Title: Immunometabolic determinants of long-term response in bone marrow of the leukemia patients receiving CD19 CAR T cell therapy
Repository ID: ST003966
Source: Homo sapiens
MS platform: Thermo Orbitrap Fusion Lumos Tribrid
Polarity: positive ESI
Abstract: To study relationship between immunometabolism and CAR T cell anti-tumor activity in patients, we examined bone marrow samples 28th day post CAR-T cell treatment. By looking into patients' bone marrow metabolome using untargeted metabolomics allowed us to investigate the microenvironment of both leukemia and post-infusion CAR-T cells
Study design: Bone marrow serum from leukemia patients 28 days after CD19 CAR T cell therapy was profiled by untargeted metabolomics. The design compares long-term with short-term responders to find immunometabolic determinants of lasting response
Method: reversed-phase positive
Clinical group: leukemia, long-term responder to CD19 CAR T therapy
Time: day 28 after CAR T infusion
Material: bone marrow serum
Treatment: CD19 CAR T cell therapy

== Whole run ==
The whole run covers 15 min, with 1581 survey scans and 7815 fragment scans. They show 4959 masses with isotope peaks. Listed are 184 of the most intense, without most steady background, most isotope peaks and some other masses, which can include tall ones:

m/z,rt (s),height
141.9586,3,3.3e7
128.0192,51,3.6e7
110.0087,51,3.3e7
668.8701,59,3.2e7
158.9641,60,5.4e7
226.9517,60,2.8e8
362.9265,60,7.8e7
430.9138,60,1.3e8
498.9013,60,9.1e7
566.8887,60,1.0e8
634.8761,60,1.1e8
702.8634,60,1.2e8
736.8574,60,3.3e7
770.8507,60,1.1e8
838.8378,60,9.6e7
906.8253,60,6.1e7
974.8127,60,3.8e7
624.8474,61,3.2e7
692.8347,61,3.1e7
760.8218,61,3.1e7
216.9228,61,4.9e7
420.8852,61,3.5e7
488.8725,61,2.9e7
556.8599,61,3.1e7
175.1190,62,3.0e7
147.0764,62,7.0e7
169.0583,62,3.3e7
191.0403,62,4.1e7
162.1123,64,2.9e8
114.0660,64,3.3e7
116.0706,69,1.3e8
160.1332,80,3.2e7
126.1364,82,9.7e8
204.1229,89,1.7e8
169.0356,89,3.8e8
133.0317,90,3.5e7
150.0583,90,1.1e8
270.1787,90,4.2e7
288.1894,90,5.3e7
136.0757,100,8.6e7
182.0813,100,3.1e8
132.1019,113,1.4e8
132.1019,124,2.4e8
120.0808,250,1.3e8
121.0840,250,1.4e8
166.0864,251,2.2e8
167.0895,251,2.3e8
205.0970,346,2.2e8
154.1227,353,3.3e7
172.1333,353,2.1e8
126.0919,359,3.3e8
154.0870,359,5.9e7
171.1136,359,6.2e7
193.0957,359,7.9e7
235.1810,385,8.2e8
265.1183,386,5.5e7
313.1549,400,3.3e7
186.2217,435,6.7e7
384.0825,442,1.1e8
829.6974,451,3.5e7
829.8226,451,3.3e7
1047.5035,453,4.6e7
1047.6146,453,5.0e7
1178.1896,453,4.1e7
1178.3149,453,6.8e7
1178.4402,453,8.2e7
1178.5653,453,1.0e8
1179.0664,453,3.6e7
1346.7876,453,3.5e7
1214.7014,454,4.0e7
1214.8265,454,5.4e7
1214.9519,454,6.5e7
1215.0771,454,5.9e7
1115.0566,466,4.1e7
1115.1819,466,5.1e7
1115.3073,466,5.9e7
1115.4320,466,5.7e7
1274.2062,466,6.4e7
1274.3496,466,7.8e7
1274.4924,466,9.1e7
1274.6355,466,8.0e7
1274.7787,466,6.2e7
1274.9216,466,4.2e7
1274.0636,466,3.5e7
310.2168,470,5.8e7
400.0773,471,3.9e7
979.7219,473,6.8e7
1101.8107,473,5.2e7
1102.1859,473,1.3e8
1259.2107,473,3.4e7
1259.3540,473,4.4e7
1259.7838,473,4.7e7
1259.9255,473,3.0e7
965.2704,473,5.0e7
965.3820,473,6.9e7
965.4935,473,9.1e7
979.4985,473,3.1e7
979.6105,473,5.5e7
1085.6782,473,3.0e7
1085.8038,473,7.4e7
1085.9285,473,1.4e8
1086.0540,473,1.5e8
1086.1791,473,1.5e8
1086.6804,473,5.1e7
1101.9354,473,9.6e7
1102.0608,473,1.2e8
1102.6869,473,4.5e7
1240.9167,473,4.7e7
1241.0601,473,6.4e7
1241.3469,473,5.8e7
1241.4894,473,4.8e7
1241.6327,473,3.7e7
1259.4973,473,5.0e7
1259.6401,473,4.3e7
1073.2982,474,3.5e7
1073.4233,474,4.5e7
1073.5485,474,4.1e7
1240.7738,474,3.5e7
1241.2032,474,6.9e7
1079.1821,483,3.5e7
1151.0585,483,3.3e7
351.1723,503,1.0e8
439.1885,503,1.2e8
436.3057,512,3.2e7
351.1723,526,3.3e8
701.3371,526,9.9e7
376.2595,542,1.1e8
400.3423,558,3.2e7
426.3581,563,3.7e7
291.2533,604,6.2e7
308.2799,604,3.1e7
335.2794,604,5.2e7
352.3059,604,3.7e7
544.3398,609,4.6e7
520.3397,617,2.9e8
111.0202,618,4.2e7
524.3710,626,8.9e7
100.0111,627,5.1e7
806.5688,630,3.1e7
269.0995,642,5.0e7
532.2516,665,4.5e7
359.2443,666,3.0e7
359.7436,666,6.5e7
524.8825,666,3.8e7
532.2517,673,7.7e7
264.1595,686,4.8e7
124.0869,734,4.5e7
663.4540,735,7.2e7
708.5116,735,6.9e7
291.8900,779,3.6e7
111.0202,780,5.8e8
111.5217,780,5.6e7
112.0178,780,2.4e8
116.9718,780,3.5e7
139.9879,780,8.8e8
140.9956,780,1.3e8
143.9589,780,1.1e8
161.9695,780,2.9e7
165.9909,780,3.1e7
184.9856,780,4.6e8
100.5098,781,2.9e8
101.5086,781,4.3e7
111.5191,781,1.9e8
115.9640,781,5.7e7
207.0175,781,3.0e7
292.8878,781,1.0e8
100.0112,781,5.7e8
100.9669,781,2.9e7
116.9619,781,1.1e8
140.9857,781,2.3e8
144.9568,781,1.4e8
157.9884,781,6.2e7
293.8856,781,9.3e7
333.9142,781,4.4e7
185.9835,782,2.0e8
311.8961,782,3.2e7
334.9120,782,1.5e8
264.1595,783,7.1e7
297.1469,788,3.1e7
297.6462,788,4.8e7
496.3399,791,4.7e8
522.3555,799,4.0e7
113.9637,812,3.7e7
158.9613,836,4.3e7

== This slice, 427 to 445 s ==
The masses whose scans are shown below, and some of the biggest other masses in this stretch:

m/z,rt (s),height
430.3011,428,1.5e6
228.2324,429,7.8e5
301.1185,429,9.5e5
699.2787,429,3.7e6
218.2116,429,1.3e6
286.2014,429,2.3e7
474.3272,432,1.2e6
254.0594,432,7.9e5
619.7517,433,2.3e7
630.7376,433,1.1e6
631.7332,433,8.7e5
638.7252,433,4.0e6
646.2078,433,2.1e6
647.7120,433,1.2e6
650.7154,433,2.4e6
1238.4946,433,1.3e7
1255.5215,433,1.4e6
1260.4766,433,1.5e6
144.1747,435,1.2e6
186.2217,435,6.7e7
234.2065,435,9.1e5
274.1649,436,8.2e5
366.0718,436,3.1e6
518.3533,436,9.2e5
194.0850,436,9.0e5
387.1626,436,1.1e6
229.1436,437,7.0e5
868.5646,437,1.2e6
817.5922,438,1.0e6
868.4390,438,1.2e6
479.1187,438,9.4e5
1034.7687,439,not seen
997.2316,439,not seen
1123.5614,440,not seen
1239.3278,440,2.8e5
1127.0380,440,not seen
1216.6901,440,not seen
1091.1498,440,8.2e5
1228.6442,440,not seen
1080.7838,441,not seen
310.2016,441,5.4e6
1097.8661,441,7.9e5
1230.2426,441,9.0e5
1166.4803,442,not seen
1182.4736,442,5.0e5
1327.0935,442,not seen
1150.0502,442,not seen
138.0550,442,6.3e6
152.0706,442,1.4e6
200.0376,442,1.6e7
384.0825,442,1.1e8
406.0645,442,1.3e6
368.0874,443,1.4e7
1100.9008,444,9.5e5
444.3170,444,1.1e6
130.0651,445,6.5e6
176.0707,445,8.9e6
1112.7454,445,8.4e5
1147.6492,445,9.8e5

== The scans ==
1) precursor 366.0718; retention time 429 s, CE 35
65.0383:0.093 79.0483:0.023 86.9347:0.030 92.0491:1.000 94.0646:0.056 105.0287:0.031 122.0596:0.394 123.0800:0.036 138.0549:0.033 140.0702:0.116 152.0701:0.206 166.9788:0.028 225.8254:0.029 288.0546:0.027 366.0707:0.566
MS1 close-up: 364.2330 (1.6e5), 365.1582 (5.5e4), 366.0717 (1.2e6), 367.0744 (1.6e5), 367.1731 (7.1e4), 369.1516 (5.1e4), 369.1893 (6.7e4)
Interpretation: Neutral formula C16H15F2N3O4S ([M+H-H2O]+); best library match Pantoprazole, SMILES n1ccc(OC)c(OC)c1CS(=O)c1nc2ccc(OC(F)F)cc2[nH]1. Belongs to Organoheterocyclic compounds / Benzimidazoles.

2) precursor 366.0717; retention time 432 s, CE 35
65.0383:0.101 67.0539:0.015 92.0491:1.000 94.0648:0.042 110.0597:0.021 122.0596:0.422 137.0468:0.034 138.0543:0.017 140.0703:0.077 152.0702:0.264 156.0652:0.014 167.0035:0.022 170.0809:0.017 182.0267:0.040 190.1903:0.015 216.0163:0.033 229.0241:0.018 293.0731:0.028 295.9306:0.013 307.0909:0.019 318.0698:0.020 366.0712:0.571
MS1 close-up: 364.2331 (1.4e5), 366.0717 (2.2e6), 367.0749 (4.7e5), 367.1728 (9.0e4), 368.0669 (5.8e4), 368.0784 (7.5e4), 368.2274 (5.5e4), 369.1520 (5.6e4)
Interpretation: Ion formula C16H14F2N3O3S+; adduct and structure open. Class: Benzimidazoles.

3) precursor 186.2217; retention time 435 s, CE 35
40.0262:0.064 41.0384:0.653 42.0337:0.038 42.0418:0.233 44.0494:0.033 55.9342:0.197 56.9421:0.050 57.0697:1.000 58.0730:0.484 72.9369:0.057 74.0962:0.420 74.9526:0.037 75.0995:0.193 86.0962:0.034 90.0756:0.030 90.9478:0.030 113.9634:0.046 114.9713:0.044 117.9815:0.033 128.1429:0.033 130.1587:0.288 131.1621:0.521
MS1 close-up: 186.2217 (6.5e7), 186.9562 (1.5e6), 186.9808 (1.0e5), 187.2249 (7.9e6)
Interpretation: Ion formula C12H28N+; adduct and structure open.

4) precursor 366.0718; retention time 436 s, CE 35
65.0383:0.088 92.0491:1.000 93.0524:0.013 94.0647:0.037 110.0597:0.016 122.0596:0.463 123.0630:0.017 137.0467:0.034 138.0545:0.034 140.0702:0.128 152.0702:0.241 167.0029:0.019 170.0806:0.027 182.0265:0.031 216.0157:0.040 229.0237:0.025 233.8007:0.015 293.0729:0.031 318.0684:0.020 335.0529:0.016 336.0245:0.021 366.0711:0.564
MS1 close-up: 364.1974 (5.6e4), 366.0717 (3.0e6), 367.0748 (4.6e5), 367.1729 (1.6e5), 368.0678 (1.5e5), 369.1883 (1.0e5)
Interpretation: Ion formula C16H14F2N3O3S+; adduct and structure open. Class: Benzimidazoles.

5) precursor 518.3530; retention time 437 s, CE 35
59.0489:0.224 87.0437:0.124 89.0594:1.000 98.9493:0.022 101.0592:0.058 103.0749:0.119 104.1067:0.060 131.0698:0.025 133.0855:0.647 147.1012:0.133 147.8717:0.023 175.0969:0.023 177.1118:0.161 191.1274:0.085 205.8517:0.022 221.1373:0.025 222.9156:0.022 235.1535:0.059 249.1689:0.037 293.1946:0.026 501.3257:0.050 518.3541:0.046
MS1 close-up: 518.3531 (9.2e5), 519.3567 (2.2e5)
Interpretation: C23H52NO11+; most likely C23H48O11 as [M+NH4]+. No structure assigned.

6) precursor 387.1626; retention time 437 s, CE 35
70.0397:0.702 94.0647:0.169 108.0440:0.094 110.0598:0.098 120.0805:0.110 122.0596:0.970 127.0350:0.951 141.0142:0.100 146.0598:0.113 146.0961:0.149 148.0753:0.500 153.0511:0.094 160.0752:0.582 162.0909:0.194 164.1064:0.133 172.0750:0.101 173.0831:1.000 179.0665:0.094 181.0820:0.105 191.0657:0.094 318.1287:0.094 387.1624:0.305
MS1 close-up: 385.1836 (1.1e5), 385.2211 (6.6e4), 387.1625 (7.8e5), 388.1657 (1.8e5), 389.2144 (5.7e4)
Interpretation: [M+H]+ of C20H20F2N4O2, probably Nc1ccc(OCC2COC(Cn3cncn3)(c3ccc(F)cc3F)C2)cc1. Class: Benzene and substituted derivatives.
Ranked candidates for C20H20F2N4O2 [M+H]+:
  Nc1ccc(OCC2COC(Cn3cncn3)(c3ccc(F)cc3F)C2)cc1: 76%
  other: 24%

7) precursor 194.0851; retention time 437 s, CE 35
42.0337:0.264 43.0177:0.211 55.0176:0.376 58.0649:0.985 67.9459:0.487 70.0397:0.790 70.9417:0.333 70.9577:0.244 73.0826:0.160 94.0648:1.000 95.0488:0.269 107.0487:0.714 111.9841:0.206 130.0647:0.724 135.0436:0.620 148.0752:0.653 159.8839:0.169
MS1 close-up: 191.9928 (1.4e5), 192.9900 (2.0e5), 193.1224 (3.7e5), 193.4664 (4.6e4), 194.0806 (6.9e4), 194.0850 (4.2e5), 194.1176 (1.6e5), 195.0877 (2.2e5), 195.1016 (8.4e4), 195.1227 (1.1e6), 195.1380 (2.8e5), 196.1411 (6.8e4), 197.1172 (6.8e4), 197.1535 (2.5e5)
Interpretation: Small ions: 58.0649 C3H8N+, 43.0177 C2H3O+, 42.0337 C2H4N+.

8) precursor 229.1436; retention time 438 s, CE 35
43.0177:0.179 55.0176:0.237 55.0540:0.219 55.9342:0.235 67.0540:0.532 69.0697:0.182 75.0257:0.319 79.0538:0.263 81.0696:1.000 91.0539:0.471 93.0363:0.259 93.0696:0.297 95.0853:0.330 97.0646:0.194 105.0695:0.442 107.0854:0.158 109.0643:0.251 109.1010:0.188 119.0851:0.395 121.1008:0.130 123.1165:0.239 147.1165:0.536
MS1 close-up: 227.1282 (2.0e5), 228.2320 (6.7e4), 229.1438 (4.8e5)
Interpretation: [M+H]+ of C12H20O4. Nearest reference: FA 12:2;O2; the fit is partial. Only the carbons, unsaturation and extra oxygens of the chain are known. Belongs to fatty acid.

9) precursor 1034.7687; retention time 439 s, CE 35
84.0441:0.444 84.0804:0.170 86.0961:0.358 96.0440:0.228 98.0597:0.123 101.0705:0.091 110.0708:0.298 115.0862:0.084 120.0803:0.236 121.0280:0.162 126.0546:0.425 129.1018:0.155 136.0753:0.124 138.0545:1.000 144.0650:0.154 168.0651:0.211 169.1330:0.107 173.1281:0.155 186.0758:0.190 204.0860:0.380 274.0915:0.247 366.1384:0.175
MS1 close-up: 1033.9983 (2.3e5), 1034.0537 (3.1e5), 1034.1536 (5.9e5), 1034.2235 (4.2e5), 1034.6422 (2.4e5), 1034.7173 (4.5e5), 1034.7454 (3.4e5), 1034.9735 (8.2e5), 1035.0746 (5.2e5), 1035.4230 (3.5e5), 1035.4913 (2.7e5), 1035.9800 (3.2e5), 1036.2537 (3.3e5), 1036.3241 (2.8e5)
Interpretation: Small ions: 138.0545 C7H8NO2+, 126.0546 C6H8NO2+, 110.0708 C5H8N3+, 86.0961 C5H12N+, 84.0441 C4H6NO+. Commonly read as 110.0708 (histidine immonium), 86.0961 (leucine or isoleucine immonium), 84.0441 (glutamate or glutamine fragment), though other structures fit.

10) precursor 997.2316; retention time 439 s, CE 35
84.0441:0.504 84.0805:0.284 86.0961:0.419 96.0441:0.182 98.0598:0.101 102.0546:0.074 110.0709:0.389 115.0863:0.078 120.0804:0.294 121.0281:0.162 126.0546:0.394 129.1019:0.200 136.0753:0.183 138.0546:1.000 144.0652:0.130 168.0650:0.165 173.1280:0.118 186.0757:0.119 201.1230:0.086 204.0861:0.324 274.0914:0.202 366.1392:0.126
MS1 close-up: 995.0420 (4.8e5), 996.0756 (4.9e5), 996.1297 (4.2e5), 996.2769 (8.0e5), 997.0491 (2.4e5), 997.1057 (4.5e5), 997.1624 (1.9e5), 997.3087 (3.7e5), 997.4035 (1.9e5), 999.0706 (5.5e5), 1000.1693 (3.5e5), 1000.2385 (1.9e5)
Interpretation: Small ions: 138.0546 C7H8NO2+, 126.0546 C6H8NO2+, 110.0709 C5H8N3+, 86.0961 C5H12N+, 84.0441 C4H6NO+. Commonly read as 110.0709 (histidine immonium), 86.0961 (leucine or isoleucine immonium), 84.0441 (glutamate or glutamine fragment), though other structures fit.

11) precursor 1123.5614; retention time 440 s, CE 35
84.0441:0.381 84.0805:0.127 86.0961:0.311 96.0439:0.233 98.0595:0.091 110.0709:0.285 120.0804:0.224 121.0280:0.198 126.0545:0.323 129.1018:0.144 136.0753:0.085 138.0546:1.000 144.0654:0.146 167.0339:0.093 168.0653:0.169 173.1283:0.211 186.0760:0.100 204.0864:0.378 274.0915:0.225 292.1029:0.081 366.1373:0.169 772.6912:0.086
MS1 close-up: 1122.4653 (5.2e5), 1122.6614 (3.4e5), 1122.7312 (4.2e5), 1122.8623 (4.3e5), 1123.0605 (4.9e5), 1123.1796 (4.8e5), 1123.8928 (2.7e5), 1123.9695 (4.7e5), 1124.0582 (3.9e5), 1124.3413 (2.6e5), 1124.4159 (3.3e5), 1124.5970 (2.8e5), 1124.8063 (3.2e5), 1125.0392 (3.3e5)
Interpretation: Small ions: 138.0546 C7H8NO2+, 126.0545 C6H8NO2+, 110.0709 C5H8N3+, 86.0961 C5H12N+, 84.0441 C4H6NO+. Commonly read as 110.0709 (histidine immonium), 86.0961 (leucine or isoleucine immonium), 84.0441 (glutamate or glutamine fragment), though other structures fit.

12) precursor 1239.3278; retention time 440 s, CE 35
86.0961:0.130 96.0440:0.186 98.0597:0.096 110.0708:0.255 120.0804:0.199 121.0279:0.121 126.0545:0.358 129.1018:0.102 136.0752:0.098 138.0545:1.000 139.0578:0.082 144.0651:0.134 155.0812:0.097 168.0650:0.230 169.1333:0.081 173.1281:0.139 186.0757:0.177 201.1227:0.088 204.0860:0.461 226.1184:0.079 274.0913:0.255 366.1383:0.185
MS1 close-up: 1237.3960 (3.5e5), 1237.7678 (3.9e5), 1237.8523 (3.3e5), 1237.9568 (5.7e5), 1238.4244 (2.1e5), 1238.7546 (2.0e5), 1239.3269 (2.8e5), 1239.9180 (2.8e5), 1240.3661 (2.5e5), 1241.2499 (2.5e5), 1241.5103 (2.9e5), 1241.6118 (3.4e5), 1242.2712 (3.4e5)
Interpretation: Small ions: 168.0650 C8H10NO3+, 138.0545 C7H8NO2+, 126.0545 C6H8NO2+, 120.0804 C8H10N+, 110.0708 C5H8N3+. Commonly read as 120.0804 (phenylalanine immonium), 110.0708 (histidine immonium), though other structures fit. The spectrum may be mixed.

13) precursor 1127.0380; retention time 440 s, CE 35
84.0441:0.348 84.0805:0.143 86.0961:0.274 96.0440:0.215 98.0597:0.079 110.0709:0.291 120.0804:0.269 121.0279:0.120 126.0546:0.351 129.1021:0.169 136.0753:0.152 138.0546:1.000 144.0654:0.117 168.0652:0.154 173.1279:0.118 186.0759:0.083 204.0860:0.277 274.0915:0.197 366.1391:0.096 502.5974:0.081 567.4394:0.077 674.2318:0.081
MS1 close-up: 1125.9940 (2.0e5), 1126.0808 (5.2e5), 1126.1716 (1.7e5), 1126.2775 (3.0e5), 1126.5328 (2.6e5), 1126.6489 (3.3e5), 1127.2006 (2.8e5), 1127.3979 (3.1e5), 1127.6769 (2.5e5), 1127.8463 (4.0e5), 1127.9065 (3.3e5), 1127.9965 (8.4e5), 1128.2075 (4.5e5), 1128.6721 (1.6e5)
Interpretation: Small ions: 138.0546 C7H8NO2+, 126.0546 C6H8NO2+, 110.0709 C5H8N3+, 86.0961 C5H12N+, 84.0441 C4H6NO+. Commonly read as 110.0709 (histidine immonium), 86.0961 (leucine or isoleucine immonium), 84.0441 (glutamate or glutamine fragment), though other structures fit.

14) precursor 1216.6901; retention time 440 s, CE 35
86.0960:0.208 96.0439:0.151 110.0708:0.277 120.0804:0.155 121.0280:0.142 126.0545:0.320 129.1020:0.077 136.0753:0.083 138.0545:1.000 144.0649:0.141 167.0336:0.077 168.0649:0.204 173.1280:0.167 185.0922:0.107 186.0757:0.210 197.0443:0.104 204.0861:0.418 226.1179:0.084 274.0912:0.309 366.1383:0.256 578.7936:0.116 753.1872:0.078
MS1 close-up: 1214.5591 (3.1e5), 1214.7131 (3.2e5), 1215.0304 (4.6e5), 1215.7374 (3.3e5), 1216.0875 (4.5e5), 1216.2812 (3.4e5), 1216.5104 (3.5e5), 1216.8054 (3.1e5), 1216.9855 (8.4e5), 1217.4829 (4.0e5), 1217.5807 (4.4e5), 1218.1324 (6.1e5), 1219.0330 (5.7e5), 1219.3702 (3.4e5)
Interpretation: Small ions: 168.0649 C8H10NO3+, 138.0545 C7H8NO2+, 126.0545 C6H8NO2+, 110.0708 C5H8N3+, 86.0960 C5H12N+. Commonly read as 110.0708 (histidine immonium), 86.0960 (leucine or isoleucine immonium), though other structures fit.

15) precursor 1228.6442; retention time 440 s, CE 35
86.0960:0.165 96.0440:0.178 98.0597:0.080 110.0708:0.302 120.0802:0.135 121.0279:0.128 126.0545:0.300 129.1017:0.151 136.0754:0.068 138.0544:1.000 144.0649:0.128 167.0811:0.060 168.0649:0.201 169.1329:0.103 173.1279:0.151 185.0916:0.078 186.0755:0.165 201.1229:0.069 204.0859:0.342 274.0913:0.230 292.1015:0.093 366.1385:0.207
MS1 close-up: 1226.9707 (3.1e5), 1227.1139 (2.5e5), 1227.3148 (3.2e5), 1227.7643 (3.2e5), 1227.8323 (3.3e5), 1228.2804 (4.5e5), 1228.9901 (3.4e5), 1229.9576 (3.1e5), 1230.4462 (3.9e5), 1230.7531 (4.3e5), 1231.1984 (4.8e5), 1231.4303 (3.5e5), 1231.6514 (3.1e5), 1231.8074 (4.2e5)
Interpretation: Small ions: 168.0649 C8H10NO3+, 138.0544 C7H8NO2+, 126.0545 C6H8NO2+, 110.0708 C5H8N3+, 96.0440 C5H6NO+. Commonly read as 110.0708 (histidine immonium), though other structures fit.

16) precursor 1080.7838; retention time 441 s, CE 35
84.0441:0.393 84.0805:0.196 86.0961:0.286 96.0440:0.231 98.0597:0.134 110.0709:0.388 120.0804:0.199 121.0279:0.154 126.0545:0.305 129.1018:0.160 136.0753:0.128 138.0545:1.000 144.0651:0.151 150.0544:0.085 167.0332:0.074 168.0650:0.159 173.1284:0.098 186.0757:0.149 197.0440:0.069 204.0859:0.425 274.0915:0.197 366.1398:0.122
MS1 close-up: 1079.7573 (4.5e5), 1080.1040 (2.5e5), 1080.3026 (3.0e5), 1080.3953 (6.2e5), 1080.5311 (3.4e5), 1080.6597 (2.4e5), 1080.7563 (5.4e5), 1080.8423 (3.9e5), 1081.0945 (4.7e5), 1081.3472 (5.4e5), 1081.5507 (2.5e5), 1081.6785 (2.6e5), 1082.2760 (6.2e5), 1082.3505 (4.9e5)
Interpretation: Small ions: 138.0545 C7H8NO2+, 126.0545 C6H8NO2+, 110.0709 C5H8N3+, 86.0961 C5H12N+, 84.0441 C4H6NO+. Commonly read as 110.0709 (histidine immonium), 86.0961 (leucine or isoleucine immonium), 84.0441 (glutamate or glutamine fragment), though other structures fit.

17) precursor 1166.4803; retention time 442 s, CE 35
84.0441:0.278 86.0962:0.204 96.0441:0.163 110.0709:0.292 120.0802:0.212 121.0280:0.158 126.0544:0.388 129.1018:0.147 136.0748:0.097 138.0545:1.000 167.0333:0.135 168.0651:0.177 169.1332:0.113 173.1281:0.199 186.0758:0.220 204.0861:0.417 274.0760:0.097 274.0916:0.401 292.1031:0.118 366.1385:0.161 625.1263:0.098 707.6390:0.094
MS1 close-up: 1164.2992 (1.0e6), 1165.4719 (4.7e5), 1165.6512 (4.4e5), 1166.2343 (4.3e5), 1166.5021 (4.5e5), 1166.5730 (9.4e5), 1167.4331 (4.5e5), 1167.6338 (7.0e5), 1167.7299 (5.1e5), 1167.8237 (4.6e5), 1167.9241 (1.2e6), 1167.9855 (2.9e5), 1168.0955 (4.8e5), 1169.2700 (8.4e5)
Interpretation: Small ions: 138.0545 C7H8NO2+, 126.0544 C6H8NO2+, 120.0802 C8H10N+, 110.0709 C5H8N3+, 84.0441 C4H6NO+. Commonly read as 120.0802 (phenylalanine immonium), 110.0709 (histidine immonium), 84.0441 (glutamate or glutamine fragment), though other structures fit.

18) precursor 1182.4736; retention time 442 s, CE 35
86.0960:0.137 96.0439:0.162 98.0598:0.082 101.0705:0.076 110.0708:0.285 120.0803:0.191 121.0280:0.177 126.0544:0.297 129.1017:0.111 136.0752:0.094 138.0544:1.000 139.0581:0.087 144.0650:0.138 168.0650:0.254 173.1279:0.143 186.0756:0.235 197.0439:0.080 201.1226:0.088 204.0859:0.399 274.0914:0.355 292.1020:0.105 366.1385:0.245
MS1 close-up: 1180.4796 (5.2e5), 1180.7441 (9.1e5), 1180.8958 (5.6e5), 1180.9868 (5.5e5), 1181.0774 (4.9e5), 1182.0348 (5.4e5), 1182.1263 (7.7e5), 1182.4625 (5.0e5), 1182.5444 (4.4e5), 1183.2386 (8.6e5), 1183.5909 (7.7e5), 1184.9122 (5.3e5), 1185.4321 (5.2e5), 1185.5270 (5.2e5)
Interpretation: Small ions: 168.0650 C8H10NO3+, 138.0544 C7H8NO2+, 126.0544 C6H8NO2+, 120.0803 C8H10N+, 110.0708 C5H8N3+. Commonly read as 120.0803 (phenylalanine immonium), 110.0708 (histidine immonium), though other structures fit. The spectrum may be mixed.

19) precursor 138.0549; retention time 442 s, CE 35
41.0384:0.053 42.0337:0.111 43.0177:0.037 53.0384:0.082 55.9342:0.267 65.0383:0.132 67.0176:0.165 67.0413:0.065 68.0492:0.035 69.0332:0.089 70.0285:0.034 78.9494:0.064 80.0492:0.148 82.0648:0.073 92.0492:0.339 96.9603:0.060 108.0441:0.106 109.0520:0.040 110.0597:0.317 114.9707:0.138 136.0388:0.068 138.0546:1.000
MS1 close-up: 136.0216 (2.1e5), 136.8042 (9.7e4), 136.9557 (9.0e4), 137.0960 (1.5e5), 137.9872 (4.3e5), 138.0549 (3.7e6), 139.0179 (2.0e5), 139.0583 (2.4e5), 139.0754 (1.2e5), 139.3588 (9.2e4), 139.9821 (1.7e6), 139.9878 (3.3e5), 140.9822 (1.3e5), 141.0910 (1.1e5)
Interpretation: Ion formula C7H8NO2+; adduct and structure open.

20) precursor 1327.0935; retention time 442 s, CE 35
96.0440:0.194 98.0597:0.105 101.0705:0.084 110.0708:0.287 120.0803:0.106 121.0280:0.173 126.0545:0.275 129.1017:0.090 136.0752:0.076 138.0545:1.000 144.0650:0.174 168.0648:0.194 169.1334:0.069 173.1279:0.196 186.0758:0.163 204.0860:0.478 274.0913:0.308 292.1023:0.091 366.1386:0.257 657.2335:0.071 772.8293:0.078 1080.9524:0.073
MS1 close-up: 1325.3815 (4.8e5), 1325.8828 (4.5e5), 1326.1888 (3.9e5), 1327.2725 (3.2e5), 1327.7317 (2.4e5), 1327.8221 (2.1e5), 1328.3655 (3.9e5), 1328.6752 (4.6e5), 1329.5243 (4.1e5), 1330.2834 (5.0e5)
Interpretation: Small ions: 173.1279 C8H17N2O2+, 138.0545 C7H8NO2+, 126.0545 C6H8NO2+, 110.0708 C5H8N3+, 96.0440 C5H6NO+. Commonly read as 110.0708 (histidine immonium), though other structures fit.

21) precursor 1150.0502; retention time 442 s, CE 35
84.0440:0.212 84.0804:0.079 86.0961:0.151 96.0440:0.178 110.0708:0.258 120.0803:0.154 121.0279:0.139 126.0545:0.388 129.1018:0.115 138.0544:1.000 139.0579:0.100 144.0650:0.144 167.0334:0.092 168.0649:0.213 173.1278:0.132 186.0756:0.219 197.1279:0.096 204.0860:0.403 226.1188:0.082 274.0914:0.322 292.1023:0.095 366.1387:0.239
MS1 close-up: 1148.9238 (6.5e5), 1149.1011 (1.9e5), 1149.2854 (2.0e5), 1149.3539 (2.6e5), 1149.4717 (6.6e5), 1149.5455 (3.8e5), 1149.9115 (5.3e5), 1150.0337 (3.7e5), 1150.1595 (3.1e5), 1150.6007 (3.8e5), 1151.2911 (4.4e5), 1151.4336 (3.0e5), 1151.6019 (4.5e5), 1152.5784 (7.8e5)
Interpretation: Small ions: 168.0649 C8H10NO3+, 138.0544 C7H8NO2+, 126.0545 C6H8NO2+, 110.0708 C5H8N3+, 84.0440 C4H6NO+. Commonly read as 110.0708 (histidine immonium), 84.0440 (glutamate or glutamine fragment), though other structures fit.

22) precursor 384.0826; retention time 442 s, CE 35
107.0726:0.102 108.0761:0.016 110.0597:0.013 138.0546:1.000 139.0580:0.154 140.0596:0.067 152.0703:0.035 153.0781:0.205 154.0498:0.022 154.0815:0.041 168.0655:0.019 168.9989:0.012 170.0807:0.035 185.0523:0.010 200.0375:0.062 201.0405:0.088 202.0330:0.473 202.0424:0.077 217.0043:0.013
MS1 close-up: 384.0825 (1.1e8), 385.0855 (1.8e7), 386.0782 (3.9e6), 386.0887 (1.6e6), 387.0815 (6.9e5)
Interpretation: Tentative: Pantoprazole (C16H15F2N3O4S, [M+H]+), COc1ccnc(CS(=O)c2nc3ccc(OC(F)F)cc3[nH]2)c1OC, or a close isomer. Compound class: Organoheterocyclic compounds / Benzimidazoles.

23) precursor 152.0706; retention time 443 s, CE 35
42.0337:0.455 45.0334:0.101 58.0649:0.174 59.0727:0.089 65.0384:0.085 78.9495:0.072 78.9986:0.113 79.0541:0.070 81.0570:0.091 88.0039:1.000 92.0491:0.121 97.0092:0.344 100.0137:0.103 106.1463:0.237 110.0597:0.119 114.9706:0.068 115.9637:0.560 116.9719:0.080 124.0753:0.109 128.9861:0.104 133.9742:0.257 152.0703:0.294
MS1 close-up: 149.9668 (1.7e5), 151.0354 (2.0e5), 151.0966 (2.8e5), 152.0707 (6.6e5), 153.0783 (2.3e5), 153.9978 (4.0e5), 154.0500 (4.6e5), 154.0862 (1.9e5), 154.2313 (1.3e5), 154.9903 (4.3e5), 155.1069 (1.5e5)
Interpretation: Losses from the precursor: CO to 124.0753, C2H2O to 110.0597, C2H4O2 to 92.0491. Best ion formula, uncertain: C8H10NO2+. Possibly formed in the source. Much of the strong signal is not assigned to this ion.

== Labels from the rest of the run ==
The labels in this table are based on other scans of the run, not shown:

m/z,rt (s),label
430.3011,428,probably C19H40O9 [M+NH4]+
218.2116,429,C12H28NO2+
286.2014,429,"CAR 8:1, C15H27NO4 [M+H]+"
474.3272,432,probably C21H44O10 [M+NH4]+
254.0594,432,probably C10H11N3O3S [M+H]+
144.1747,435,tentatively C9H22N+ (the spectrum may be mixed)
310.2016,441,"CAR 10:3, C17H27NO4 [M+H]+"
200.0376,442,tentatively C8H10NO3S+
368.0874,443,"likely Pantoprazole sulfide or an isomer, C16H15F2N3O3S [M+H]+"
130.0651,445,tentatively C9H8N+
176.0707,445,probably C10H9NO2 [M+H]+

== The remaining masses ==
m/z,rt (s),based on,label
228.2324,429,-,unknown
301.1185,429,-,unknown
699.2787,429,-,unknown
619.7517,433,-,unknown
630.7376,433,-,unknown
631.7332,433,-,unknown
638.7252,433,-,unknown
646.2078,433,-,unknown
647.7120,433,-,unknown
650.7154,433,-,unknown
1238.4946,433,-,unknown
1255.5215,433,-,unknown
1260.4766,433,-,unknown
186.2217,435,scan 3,C12H28N+
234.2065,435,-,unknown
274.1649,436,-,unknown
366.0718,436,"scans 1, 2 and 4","putatively Pantoprazole, C16H15F2N3O4S [M+H-H2O]+"
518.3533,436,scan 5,probably C23H48O11 [M+NH4]+
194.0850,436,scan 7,unknown
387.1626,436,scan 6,"likely Nc1ccc(OCC2COC(Cn3cncn3)(c3ccc(F)cc3F)C2)cc1, C20H20F2N4O2 [M+H]+"
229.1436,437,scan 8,"tentatively FA 12:2;O2 or an isomer, C12H20O4 [M+H]+"
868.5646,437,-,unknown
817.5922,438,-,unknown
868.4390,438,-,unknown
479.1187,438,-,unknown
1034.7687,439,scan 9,unknown
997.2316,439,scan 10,unknown
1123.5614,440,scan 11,unknown
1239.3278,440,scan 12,unknown
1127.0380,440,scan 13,unknown
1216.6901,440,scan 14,unknown
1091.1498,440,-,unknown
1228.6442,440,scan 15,unknown
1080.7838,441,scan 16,unknown
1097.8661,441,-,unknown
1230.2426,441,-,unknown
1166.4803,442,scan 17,unknown
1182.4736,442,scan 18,unknown
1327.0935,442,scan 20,unknown
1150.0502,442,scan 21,unknown
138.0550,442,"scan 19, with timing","C7H8NO2+, probably an in-source fragment of the molecule that gives 384.0825 (tentatively Pantoprazole or an isomer)"
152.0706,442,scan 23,tentatively C8H10NO2+ (the spectrum may be mixed)
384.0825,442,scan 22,"tentatively Pantoprazole or an isomer, C16H15F2N3O4S [M+H]+"
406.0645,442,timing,probably [M+Na]+ of the molecule that gives 384.0825 (tentatively Pantoprazole or an isomer)
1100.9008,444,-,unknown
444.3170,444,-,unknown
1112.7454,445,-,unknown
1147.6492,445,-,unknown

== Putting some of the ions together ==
- At 442 s, 3 masses probably come from one molecule, tentatively Pantoprazole or an isomer (C16H15F2N3O4S): 384.0825 [M+H]+, 406.0645 [M+Na]+ and 138.0550 fragment.